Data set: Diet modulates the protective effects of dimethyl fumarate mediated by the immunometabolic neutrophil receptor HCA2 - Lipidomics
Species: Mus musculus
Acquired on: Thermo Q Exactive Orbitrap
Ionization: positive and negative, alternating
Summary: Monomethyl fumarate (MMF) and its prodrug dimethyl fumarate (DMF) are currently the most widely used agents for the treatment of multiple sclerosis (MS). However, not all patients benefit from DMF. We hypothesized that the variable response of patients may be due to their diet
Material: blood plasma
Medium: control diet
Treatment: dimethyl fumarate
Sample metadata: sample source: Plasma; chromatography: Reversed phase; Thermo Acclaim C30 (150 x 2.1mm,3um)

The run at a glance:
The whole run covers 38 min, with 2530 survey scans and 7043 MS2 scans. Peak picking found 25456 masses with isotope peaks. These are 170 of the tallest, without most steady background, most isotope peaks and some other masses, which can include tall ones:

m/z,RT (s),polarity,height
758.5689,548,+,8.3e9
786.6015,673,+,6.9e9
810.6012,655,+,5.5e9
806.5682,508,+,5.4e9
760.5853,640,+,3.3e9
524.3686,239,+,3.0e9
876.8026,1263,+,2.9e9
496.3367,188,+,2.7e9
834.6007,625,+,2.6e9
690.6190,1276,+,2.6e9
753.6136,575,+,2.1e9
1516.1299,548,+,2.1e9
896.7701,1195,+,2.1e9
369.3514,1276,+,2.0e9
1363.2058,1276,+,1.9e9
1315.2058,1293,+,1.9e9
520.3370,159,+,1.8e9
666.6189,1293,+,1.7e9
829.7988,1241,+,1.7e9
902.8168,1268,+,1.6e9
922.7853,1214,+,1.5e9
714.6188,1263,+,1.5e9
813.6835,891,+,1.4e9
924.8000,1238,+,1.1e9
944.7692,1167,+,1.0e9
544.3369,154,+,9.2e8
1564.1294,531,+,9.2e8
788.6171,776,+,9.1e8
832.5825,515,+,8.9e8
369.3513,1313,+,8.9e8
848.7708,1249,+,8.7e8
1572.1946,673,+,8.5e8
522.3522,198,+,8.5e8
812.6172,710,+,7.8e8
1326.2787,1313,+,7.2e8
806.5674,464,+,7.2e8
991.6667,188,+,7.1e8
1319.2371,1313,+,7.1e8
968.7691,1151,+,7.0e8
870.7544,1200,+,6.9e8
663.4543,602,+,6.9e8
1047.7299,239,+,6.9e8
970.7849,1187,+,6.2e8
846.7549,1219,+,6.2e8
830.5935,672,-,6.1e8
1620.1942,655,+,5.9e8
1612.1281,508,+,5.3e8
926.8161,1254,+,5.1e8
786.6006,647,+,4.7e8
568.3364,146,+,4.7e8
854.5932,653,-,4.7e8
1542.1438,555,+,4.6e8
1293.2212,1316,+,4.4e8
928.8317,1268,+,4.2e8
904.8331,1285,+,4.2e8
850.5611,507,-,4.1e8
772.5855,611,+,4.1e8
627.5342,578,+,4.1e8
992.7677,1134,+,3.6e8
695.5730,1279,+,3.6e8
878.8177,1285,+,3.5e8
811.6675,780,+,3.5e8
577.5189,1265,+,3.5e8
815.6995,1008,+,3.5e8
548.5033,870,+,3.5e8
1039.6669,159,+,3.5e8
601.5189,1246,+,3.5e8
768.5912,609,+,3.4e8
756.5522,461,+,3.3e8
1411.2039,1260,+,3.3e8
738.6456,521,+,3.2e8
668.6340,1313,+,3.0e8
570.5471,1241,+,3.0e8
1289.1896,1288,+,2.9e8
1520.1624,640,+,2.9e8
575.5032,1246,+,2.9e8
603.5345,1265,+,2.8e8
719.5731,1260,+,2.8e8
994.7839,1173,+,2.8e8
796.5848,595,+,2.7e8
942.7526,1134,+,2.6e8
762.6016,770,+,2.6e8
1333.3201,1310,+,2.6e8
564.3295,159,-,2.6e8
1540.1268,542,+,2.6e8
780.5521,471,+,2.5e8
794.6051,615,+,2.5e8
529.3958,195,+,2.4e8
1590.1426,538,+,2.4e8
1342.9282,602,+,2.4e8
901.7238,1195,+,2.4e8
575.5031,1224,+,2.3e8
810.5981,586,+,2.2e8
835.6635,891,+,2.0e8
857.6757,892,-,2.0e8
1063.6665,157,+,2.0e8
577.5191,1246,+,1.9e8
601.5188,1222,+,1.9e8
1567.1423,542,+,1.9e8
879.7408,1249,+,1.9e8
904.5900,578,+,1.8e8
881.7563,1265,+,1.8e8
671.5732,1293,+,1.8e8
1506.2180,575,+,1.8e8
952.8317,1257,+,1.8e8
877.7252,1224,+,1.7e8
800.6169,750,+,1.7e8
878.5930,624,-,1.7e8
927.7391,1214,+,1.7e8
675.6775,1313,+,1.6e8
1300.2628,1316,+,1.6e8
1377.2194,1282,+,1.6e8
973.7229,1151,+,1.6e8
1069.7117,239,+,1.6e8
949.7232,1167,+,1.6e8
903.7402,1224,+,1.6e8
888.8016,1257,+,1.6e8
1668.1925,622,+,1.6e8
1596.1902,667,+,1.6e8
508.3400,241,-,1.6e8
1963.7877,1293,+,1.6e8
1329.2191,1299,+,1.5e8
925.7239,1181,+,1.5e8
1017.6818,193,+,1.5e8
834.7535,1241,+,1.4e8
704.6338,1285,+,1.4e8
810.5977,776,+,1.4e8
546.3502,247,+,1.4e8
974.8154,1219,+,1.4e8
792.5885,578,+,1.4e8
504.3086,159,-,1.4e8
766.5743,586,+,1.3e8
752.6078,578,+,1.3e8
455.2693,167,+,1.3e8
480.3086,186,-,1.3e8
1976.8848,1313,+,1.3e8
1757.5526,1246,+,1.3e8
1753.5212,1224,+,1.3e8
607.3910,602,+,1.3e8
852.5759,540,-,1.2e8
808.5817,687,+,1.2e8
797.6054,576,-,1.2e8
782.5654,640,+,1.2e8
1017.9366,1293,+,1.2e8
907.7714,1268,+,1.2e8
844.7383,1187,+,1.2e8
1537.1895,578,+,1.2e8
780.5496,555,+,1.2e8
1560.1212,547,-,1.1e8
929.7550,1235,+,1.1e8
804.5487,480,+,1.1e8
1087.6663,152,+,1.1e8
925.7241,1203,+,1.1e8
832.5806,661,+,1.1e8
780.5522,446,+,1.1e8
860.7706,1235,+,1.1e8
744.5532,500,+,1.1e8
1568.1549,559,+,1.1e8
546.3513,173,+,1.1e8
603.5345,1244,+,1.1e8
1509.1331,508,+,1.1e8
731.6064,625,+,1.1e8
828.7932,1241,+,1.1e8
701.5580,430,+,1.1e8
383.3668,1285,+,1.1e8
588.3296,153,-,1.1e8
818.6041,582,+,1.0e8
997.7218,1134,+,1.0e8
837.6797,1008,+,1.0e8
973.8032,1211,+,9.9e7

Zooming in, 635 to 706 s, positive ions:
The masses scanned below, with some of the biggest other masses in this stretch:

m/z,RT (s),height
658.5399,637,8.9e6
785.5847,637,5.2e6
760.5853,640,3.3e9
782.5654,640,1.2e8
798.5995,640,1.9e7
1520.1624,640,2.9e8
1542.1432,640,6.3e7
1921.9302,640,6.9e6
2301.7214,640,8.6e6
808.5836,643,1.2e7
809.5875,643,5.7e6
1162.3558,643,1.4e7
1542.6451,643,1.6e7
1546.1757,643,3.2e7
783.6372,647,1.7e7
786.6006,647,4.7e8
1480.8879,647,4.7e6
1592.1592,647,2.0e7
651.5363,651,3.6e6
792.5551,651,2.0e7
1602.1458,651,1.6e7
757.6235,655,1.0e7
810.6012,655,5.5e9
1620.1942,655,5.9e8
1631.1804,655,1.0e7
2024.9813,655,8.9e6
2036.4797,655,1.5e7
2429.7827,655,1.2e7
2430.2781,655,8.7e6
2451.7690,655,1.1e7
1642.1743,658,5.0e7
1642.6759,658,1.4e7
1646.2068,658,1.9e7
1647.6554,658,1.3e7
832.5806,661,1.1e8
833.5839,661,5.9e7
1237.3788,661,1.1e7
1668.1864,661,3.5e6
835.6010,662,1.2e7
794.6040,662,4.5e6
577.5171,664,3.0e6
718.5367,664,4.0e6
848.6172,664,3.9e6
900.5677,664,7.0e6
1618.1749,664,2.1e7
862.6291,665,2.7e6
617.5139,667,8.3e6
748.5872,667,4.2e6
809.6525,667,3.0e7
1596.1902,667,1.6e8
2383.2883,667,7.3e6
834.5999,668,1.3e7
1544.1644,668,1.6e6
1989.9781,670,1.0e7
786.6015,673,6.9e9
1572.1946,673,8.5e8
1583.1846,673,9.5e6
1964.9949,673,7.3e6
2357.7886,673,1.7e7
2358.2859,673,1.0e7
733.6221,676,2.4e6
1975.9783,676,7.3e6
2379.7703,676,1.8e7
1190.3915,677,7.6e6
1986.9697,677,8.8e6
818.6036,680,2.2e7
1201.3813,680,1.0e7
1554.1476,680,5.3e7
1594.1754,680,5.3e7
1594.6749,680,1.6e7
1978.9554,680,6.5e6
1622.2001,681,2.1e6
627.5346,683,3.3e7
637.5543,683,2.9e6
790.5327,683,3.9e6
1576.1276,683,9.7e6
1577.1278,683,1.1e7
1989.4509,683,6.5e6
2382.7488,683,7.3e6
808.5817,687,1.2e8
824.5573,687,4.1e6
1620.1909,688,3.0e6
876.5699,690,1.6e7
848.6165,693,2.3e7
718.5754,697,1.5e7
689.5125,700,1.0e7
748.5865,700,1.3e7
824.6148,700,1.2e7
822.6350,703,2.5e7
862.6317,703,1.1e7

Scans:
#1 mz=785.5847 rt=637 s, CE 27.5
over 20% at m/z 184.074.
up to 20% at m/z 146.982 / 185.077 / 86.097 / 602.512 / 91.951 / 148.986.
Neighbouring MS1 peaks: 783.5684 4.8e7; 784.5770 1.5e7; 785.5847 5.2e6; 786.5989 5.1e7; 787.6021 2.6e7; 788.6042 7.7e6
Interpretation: Tentatively the lipid PC 36:3 (C44H82NO8P, [M+H]+). The selected precursor is its M+1 isotope peak.

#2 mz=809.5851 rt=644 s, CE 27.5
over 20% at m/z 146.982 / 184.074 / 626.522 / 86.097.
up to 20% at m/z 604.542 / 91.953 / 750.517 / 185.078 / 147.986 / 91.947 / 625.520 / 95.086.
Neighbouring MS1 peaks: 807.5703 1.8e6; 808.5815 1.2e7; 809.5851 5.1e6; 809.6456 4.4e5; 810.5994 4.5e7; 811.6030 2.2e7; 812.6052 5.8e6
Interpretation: Ion formula probably C44H84NNaO8P+. The selected precursor is its M+1 isotope peak.

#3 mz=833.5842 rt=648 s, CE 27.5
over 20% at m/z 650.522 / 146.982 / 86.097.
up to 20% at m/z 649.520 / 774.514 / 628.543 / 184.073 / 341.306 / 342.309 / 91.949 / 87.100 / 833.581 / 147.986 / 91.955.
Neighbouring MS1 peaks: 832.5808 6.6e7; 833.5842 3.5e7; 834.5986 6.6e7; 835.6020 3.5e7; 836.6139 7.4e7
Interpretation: Lipid PC 38:4 (C46H84NO8P, [M+Na]+); chains and positions are not fixed. The selected precursor is its M+1 isotope peak.

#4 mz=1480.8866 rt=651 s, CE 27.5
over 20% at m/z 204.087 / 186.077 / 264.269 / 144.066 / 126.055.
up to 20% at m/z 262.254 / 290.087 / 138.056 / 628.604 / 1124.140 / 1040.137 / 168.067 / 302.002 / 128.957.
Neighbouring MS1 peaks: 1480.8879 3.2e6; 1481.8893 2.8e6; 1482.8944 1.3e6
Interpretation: Fragments with one fitting formula: 168.067 C8H10NO3+, 144.066 C6H10NO3+.

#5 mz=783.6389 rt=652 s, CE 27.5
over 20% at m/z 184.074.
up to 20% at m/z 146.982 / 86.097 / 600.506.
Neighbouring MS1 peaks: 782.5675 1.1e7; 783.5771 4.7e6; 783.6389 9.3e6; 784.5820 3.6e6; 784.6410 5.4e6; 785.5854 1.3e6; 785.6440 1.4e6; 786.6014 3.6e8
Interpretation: C45H88N2O6P+; most likely C45H87N2O6P as [M+H]+. No structure assigned. Likely class: Sphingolipids.
Annotated peaks: 86.097: C5H12N+ | 184.074: C5H15NO4P+

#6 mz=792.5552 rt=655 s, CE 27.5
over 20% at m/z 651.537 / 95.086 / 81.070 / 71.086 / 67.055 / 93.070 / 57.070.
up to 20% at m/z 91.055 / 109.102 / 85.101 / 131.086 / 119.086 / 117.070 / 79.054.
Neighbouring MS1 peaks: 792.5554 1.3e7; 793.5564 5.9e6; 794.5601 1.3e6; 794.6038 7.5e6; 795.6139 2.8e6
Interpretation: The ion is C45H79NO8P+. Likely class: Glycerophospholipids.
Annotated peaks: 57.070: C4H9+ | 67.055: C5H7+ | 71.086: C5H11+ | 79.054: C6H7+ | 81.070: C6H9+ | 85.101: C6H13+ | 91.055: C7H7+ | 93.070: C7H9+ | 95.086: C7H11+ | 109.102: C8H13+ | 117.070: C9H9+ | 119.086: C9H11+ | 131.086: C10H11+ | 651.537: C43H71O4+

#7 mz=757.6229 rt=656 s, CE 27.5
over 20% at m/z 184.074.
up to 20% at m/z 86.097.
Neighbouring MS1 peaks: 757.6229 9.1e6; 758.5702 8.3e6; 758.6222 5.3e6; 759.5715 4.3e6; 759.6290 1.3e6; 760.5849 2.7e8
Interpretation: SM 38:2;O2, C43H85N2O6P, [M+H]+; sphingomyelin by its class-specific fragments.
Annotated peaks: 184.074: C5H15NO4P+

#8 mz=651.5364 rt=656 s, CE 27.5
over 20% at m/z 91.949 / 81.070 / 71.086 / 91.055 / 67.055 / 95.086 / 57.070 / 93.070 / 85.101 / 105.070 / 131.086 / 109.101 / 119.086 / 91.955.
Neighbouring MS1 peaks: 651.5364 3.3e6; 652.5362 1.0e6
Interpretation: Comes out with scan 6, whose fragments include this mass, so it may be a piece formed before the scan. Going by this scan only: Fragments with one fitting formula: 131.086 C10H11+, 119.086 C9H11+, 109.101 C8H13+, 105.070 C8H9+, 95.086 C7H11+, 93.070 C7H9+, 91.055 C7H7+, 85.101 C6H13+, 81.070 C6H9+, 71.086 C5H11+, 67.055 C5H7+, 57.070 C4H9+. Commonly read as 91.055 (benzyl or tropylium), though other structures fit.

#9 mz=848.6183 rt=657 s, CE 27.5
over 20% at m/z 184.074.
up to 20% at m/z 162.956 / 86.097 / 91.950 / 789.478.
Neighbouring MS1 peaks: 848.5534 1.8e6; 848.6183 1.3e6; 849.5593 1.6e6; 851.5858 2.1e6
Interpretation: C49H87NO8P+; most likely C49H86NO8P as [M+H]+. No structure assigned. A better scan would help confirm this. The spectrum may be mixed.
Annotated peaks: 86.097: C5H12N+ | 184.074: C5H15NO4P+

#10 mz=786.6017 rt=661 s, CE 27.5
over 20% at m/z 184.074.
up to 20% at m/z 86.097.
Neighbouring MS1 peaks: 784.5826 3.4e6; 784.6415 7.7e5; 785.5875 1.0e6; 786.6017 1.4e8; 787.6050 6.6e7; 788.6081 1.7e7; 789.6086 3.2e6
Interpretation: The ion is C44H85NO8P+.
Annotated peaks: 184.074: C5H15NO4P+

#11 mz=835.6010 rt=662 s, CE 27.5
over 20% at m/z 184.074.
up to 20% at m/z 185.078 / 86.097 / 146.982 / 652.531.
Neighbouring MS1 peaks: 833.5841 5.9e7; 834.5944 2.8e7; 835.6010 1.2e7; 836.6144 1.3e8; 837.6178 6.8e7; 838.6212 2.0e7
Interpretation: Likely the lipid PC 40:6 (C48H84NO8P, [M+H]+). The selected precursor is its M+1 isotope peak.

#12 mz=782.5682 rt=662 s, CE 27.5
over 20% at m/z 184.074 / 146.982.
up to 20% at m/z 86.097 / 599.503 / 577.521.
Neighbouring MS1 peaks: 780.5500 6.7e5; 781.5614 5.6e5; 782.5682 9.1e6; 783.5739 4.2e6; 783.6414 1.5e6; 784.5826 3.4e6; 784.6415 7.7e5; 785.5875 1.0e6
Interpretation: The ion is C42H82NNaO8P+. Likely class: Glycerophospholipids.
Annotated peaks: 86.097: C5H12N+ | 146.982: C2H5NaO4P+

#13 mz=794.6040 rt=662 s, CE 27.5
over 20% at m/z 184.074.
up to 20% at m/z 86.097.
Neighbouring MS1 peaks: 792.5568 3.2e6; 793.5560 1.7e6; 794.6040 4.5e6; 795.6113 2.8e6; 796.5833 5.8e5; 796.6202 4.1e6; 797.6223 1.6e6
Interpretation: C46H85NO7P+; most likely C46H84NO7P as [M+H]+. No structure assigned.
Annotated peaks: 184.074: C5H15NO4P+

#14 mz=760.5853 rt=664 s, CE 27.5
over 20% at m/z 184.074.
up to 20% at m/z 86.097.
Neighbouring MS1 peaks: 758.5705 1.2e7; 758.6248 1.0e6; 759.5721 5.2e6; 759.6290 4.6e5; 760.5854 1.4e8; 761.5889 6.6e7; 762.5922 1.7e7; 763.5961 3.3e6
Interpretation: Appears at about the same time as scan 12, and together they fit one molecule, C42H82NO8P, as [M+Na]+ there and [M+H]+ here. So this ion is probably C42H83NO8P+.
Annotated peaks: 184.074: C5H15NO4P+

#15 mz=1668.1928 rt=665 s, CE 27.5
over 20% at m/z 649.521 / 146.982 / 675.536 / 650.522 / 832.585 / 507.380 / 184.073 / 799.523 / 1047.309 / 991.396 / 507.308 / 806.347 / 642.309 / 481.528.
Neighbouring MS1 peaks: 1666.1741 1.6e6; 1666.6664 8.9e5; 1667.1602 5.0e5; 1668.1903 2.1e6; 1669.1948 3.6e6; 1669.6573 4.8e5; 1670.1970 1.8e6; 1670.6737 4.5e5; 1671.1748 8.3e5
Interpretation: The ion is C96H169N2O16P2+. Another ion of the same compound would help confirm this. Much of the strong signal is not assigned to this ion.

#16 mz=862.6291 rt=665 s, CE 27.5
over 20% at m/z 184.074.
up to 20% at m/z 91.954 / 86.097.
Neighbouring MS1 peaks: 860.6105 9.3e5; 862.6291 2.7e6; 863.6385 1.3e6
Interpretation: PC 42:6, C50H88NO8P, [M+H]+; phosphatidylcholine by its class-specific fragments. Sum composition; the individual chains are not resolved.
Annotated peaks: 86.097: C5H12N+ | 184.074: C5H15NO4P+

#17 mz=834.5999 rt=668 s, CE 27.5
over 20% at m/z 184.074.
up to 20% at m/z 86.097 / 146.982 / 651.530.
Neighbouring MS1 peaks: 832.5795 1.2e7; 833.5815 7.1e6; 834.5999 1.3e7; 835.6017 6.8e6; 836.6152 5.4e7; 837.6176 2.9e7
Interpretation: Lipid PC 40:6 (C48H84NO8P, [M+H]+); chains and positions are not fixed.
Annotated peaks: 86.097: C5H12N+ | 184.074: C5H15NO4P+

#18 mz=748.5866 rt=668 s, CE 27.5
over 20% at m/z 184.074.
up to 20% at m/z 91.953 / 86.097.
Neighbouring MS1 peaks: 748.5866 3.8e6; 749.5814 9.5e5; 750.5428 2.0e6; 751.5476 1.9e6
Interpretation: C41H83NO8P+; most likely C41H82NO8P as [M+H]+. No structure assigned.
Annotated peaks: 184.074: C5H15NO4P+

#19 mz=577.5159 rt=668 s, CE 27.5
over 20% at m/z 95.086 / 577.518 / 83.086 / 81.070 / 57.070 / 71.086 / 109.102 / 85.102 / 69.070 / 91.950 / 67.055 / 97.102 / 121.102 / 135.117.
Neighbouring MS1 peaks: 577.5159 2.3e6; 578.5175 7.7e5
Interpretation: The ion is C37H69O4+.
Annotated peaks: 57.070: C4H9+ | 67.055: C5H7+ | 69.070: C5H9+ | 71.086: C5H11+ | 81.070: C6H9+ | 83.086: C6H11+ | 85.102: C6H13+ | 95.086: C7H11+ | 97.102: C7H13+ | 109.102: C8H13+ | 121.102: C9H13+ | 135.117: C10H15+ | 577.518: C37H69O4+ (precursor)

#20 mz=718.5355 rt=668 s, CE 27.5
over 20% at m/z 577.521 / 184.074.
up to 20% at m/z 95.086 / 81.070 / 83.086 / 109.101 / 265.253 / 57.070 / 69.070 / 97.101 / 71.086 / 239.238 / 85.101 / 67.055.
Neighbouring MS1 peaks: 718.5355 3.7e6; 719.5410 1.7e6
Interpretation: The ion is C39H77NO8P+.
Annotated peaks: 57.070: C4H9+ | 67.055: C5H7+ | 69.070: C5H9+ | 71.086: C5H11+ | 81.070: C6H9+ | 83.086: C6H11+ | 85.101: C6H13+ | 95.086: C7H11+ | 97.101: C7H13+ | 109.101: C8H13+ | 184.074: C5H15NO4P+ | 239.238: C16H31O+ | 265.253: C18H33O+ | 577.521: C37H69O4+

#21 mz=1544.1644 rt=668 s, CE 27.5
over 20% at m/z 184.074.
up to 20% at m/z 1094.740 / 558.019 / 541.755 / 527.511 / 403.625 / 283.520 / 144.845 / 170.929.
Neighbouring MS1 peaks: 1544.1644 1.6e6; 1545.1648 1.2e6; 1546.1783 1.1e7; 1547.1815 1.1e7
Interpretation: Ion formula probably C86H165N2O16P2+.
Annotated peaks: 184.074: C5H15NO4P+

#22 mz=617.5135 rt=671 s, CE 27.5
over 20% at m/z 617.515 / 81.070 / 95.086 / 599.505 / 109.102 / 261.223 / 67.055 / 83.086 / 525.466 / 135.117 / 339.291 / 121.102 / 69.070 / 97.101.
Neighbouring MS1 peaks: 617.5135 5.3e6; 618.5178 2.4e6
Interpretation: Ion formula probably C39H69O5+.
Annotated peaks: 67.055: C5H7+ | 69.070: C5H9+ | 81.070: C6H9+ | 83.086: C6H11+ | 95.086: C7H11+ | 97.101: C7H13+ | 109.102: C8H13+ | 121.102: C9H13+ | 135.117: C10H15+ | 261.223: C18H29O+ | 339.291: C21H39O3+ | 525.466: C36H61O2+ (C3H8O3 lost) | 599.505: C39H67O4+ (H2O lost) | 617.515: C39H69O5+ (precursor)

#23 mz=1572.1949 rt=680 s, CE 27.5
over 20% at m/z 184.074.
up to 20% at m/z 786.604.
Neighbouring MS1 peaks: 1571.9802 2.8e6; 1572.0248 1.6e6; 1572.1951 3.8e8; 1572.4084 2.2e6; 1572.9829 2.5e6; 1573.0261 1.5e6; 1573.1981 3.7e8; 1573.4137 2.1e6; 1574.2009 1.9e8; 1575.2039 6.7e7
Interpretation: Lipid PC 36:2 (C44H84NO8P, [2M+H]+); chains and positions are not fixed. Another ion of the same compound would help confirm this.
Annotated peaks: 184.074: C5H15NO4P+

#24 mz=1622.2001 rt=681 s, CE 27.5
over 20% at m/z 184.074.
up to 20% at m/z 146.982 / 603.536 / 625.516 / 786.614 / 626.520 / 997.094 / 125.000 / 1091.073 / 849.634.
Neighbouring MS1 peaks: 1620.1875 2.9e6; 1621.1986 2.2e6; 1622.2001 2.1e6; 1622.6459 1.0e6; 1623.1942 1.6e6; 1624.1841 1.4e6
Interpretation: Ion formula probably C90H172N2NaO16P2+.
Annotated peaks: 146.982: C2H5NaO4P+

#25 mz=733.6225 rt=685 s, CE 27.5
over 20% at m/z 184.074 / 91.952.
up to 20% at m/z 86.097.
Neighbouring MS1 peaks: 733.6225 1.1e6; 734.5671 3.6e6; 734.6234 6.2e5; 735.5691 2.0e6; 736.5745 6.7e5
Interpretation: Lipid: SM 36:0;O2 (C41H85N2O6P, [M+H]+).
Annotated peaks: 184.074: C5H15NO4P+

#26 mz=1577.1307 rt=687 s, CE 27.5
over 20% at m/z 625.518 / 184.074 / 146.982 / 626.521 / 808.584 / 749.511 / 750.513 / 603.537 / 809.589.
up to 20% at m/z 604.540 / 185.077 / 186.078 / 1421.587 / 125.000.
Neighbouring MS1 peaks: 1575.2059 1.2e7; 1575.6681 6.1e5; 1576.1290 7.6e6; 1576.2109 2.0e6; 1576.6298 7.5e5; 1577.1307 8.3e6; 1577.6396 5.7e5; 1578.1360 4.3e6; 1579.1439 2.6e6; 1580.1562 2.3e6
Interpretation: Ion formula probably C88H160N3O16P2+. Another ion of the same compound would help confirm this. Much of the strong signal is not assigned to this ion.

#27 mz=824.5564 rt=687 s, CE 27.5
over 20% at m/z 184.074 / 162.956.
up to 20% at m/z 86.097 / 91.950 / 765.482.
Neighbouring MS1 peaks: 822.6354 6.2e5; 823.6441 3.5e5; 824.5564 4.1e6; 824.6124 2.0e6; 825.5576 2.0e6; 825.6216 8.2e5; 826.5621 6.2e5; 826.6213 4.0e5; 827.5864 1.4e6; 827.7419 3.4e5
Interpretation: Likely the lipid PC 36:2 (C44H84NO8P, [M+K]+). Another ion of the same compound would help confirm this.
Annotated peaks: 86.097: C5H12N+ | 162.956: C2H5KO4P+

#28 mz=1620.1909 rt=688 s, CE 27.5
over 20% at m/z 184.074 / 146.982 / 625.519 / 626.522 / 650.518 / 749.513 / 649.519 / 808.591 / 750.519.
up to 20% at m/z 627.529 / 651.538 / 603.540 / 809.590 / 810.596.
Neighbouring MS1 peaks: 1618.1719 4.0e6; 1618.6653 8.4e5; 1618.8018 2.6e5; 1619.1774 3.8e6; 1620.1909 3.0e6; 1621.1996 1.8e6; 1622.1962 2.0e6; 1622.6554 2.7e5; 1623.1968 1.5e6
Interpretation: The ion is C92H169N2O16P2+. Another ion of the same compound would help confirm this. Much of the strong signal is not assigned to this ion.

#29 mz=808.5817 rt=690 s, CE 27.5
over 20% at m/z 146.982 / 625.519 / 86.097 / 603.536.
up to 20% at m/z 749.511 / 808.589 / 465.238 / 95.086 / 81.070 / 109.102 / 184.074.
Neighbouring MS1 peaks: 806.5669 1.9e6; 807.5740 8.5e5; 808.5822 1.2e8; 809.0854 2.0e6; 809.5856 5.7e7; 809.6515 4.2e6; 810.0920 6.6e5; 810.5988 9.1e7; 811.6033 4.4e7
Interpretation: Comes out with scan 27, and together they fit one molecule, C44H84NO8P, as [M+K]+ there and [M+Na]+ here. The ion is then C44H84NNaO8P+.
Annotated peaks: 86.097: C5H12N+ | 95.086: C7H11+ | 146.982: C2H5NaO4P+ | 465.238: C23H39NaO6P+ | 749.511: C41H75NaO8P+ (C3H9N lost) | 808.589: C44H84NNaO8P+ (precursor)

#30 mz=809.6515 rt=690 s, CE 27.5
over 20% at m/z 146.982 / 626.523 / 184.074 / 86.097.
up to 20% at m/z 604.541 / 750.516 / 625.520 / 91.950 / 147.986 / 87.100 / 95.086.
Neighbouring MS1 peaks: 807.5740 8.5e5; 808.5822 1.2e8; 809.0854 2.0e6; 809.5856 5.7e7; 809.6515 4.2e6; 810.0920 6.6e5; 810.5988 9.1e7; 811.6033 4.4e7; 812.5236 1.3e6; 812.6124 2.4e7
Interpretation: Ion formula probably C47H90N2O6P+. Another ion of the same compound would help confirm this. The spectrum may be mixed.

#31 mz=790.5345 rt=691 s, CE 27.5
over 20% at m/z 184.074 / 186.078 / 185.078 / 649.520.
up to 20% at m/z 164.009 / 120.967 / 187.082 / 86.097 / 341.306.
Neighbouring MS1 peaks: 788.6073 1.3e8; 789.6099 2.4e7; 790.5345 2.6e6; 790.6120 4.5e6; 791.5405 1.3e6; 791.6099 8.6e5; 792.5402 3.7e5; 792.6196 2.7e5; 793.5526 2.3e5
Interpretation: Ion formula probably C43H78NNaO8P+. A better scan would help confirm this. The spectrum may be mixed.
Annotated peaks: 86.097: C5H12N+ | 164.009: C2H8NNaO4P+

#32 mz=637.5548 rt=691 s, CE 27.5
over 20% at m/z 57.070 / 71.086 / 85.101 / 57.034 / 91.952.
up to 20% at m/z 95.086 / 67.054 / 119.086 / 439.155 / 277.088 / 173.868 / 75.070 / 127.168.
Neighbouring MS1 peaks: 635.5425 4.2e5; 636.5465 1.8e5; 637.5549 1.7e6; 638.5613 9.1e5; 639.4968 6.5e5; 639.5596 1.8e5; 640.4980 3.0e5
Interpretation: Ranked ion formulas (unconfirmed): C43H73O3+, score 0.75. Top candidate: [M+H]+ of C43H72O3. Under C43H73O3+: fragments: 119.086 C9H11+, 95.086 C7H11+, 85.101 C6H13+, 71.086 C5H11+, 67.054 C5H7+, 57.070 C4H9+, 57.034 C3H5O+.

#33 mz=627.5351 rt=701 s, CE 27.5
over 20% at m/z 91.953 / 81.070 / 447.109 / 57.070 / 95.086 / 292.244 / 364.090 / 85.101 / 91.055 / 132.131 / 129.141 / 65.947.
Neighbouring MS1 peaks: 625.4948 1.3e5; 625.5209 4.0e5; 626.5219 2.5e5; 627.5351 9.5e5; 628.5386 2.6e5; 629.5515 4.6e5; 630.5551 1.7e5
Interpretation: Ion formula probably C41H71O4+. A better scan would help confirm this. Much of the strong signal is not assigned to this ion.

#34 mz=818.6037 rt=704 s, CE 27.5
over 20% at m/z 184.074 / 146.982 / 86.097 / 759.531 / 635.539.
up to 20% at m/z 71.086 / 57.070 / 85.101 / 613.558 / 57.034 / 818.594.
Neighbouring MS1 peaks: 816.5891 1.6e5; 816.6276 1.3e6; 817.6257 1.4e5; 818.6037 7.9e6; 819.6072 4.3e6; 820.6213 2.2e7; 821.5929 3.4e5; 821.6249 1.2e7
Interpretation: C48H85NO7P+; most likely C48H84NO7P as [M+H]+. No structure assigned. A better scan would help confirm this.
Annotated peaks: 57.034: C3H5O+ | 57.070: C4H9+ | 71.086: C5H11+ | 85.101: C6H13+ | 86.097: C5H12N+ | 184.074: C5H15NO4P+ | 613.558: C41H73O3+ | 759.531: C45H76O7P+ (C3H9N lost)

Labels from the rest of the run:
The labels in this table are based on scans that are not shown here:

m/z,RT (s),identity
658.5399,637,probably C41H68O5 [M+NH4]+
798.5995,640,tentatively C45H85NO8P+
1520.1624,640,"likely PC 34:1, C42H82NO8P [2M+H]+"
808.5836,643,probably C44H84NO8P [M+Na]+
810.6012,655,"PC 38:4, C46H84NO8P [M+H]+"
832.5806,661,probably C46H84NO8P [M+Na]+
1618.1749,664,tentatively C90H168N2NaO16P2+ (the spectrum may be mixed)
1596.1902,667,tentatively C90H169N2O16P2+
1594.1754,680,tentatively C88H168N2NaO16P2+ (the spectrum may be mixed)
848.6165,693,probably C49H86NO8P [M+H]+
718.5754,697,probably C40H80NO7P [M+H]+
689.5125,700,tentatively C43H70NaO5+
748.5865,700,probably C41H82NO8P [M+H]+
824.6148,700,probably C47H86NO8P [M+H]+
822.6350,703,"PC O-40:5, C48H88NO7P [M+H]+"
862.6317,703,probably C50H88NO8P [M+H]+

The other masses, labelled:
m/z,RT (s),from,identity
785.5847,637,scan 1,perhaps an isotope peak of C44H83NO8P+
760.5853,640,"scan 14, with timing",probably [M+H]+ of the molecule that gives 1520.1624 (likely PC 34:1)
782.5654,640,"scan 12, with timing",probably [M+Na]+ of the molecule that gives 1520.1624 (likely PC 34:1)
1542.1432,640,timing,probably [2M+Na]+ of the molecule that gives 1520.1624 (likely PC 34:1)
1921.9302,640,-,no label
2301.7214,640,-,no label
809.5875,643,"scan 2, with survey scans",probably an isotope peak of 808.5836
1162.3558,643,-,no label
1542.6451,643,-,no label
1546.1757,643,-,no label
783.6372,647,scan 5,probably C45H87N2O6P [M+H]+
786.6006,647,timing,probably [M+H]+ of the molecule that gives 808.5836 (C44H84NO8P)
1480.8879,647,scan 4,no label
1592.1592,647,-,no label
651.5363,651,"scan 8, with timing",probably an in-source fragment of the molecule that gives 792.5551 (C45H79NO8P+)
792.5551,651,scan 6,C45H79NO8P+
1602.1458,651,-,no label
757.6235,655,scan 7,"SM 38:2;O2, C43H85N2O6P [M+H]+"
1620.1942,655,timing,probably [2M+H]+ of the molecule that gives 810.6012 (PC 38:4)
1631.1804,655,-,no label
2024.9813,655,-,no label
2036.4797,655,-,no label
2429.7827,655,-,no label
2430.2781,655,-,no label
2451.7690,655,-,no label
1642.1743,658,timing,probably [2M+Na]+ of the molecule that gives 810.6012 (PC 38:4)
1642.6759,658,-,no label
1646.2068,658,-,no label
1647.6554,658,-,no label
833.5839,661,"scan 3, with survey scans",probably an isotope peak of 832.5806
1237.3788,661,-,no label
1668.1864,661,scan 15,probably C96H169N2O16P2+ (the spectrum may be mixed)
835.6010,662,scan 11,perhaps an isotope peak of C48H85NO8P+
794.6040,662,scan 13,probably C46H84NO7P [M+H]+
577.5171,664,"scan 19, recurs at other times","C37H69O4+ (perhaps background, or a peak's tail)"
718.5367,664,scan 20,C39H77NO8P+
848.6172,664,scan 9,probably C49H86NO8P [M+H]+ (the spectrum may be mixed)
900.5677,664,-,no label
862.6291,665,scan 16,"PC 42:6, C50H88NO8P [M+H]+"
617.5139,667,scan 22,tentatively C39H69O5+
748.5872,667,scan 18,probably C41H82NO8P [M+H]+
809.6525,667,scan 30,tentatively C47H90N2O6P+ (the spectrum may be mixed)
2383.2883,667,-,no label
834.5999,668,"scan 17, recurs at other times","PC 40:6, C48H84NO8P [M+H]+ (perhaps background, or a peak's tail)"
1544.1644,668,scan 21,tentatively C86H165N2O16P2+
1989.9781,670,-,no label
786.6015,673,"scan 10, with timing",probably [M+H]+ of the molecule that gives 1572.1946 (likely PC 36:2)
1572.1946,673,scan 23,"likely PC 36:2, C44H84NO8P [2M+H]+"
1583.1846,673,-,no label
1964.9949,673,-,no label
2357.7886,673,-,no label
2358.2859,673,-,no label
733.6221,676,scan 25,"SM 36:0;O2, C41H85N2O6P [M+H]+"
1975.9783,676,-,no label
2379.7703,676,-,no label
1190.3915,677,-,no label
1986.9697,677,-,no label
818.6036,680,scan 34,probably C48H84NO7P [M+H]+
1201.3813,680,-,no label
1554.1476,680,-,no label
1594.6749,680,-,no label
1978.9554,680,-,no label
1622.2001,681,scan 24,tentatively C90H172N2NaO16P2+
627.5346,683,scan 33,tentatively C41H71O4+ (the spectrum may be mixed)
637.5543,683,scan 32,no label
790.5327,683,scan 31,tentatively C43H78NNaO8P+ (the spectrum may be mixed)
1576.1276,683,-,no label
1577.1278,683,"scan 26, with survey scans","probably an isotope peak of 1576.1276, and not the ion that its scan alone suggests"
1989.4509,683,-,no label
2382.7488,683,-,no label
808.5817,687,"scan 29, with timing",probably [M+Na]+ of the molecule that gives 824.5573 (likely PC 36:2)
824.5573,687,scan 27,"likely PC 36:2, C44H84NO8P [M+K]+"
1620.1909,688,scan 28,probably C92H169N2O16P2+ (the spectrum may be mixed)
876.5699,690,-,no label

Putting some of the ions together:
- At 640 s, 4 masses probably come from one molecule, likely PC 34:1 (C42H82NO8P): 1520.1624 [2M+H]+, 760.5853 [M+H]+, 782.5654 [M+Na]+ and 1542.1432 [2M+Na]+.
- At 643 s, 2 masses probably come from one molecule, C44H84NO8P: 808.5836 [M+Na]+ and 786.6006 [M+H]+.
- At 655 s, 3 masses probably come from one molecule, PC 38:4 (C46H84NO8P): 810.6012 [M+H]+, 1620.1942 [2M+H]+ and 1642.1743 [2M+Na]+.
- At 673 s, 2 masses probably come from one molecule, likely PC 36:2 (C44H84NO8P): 1572.1946 [2M+H]+ and 786.6015 [M+H]+.
- At 687 s, 2 masses probably come from one molecule, likely PC 36:2 (C44H84NO8P): 824.5573 [M+K]+ and 808.5817 [M+Na]+.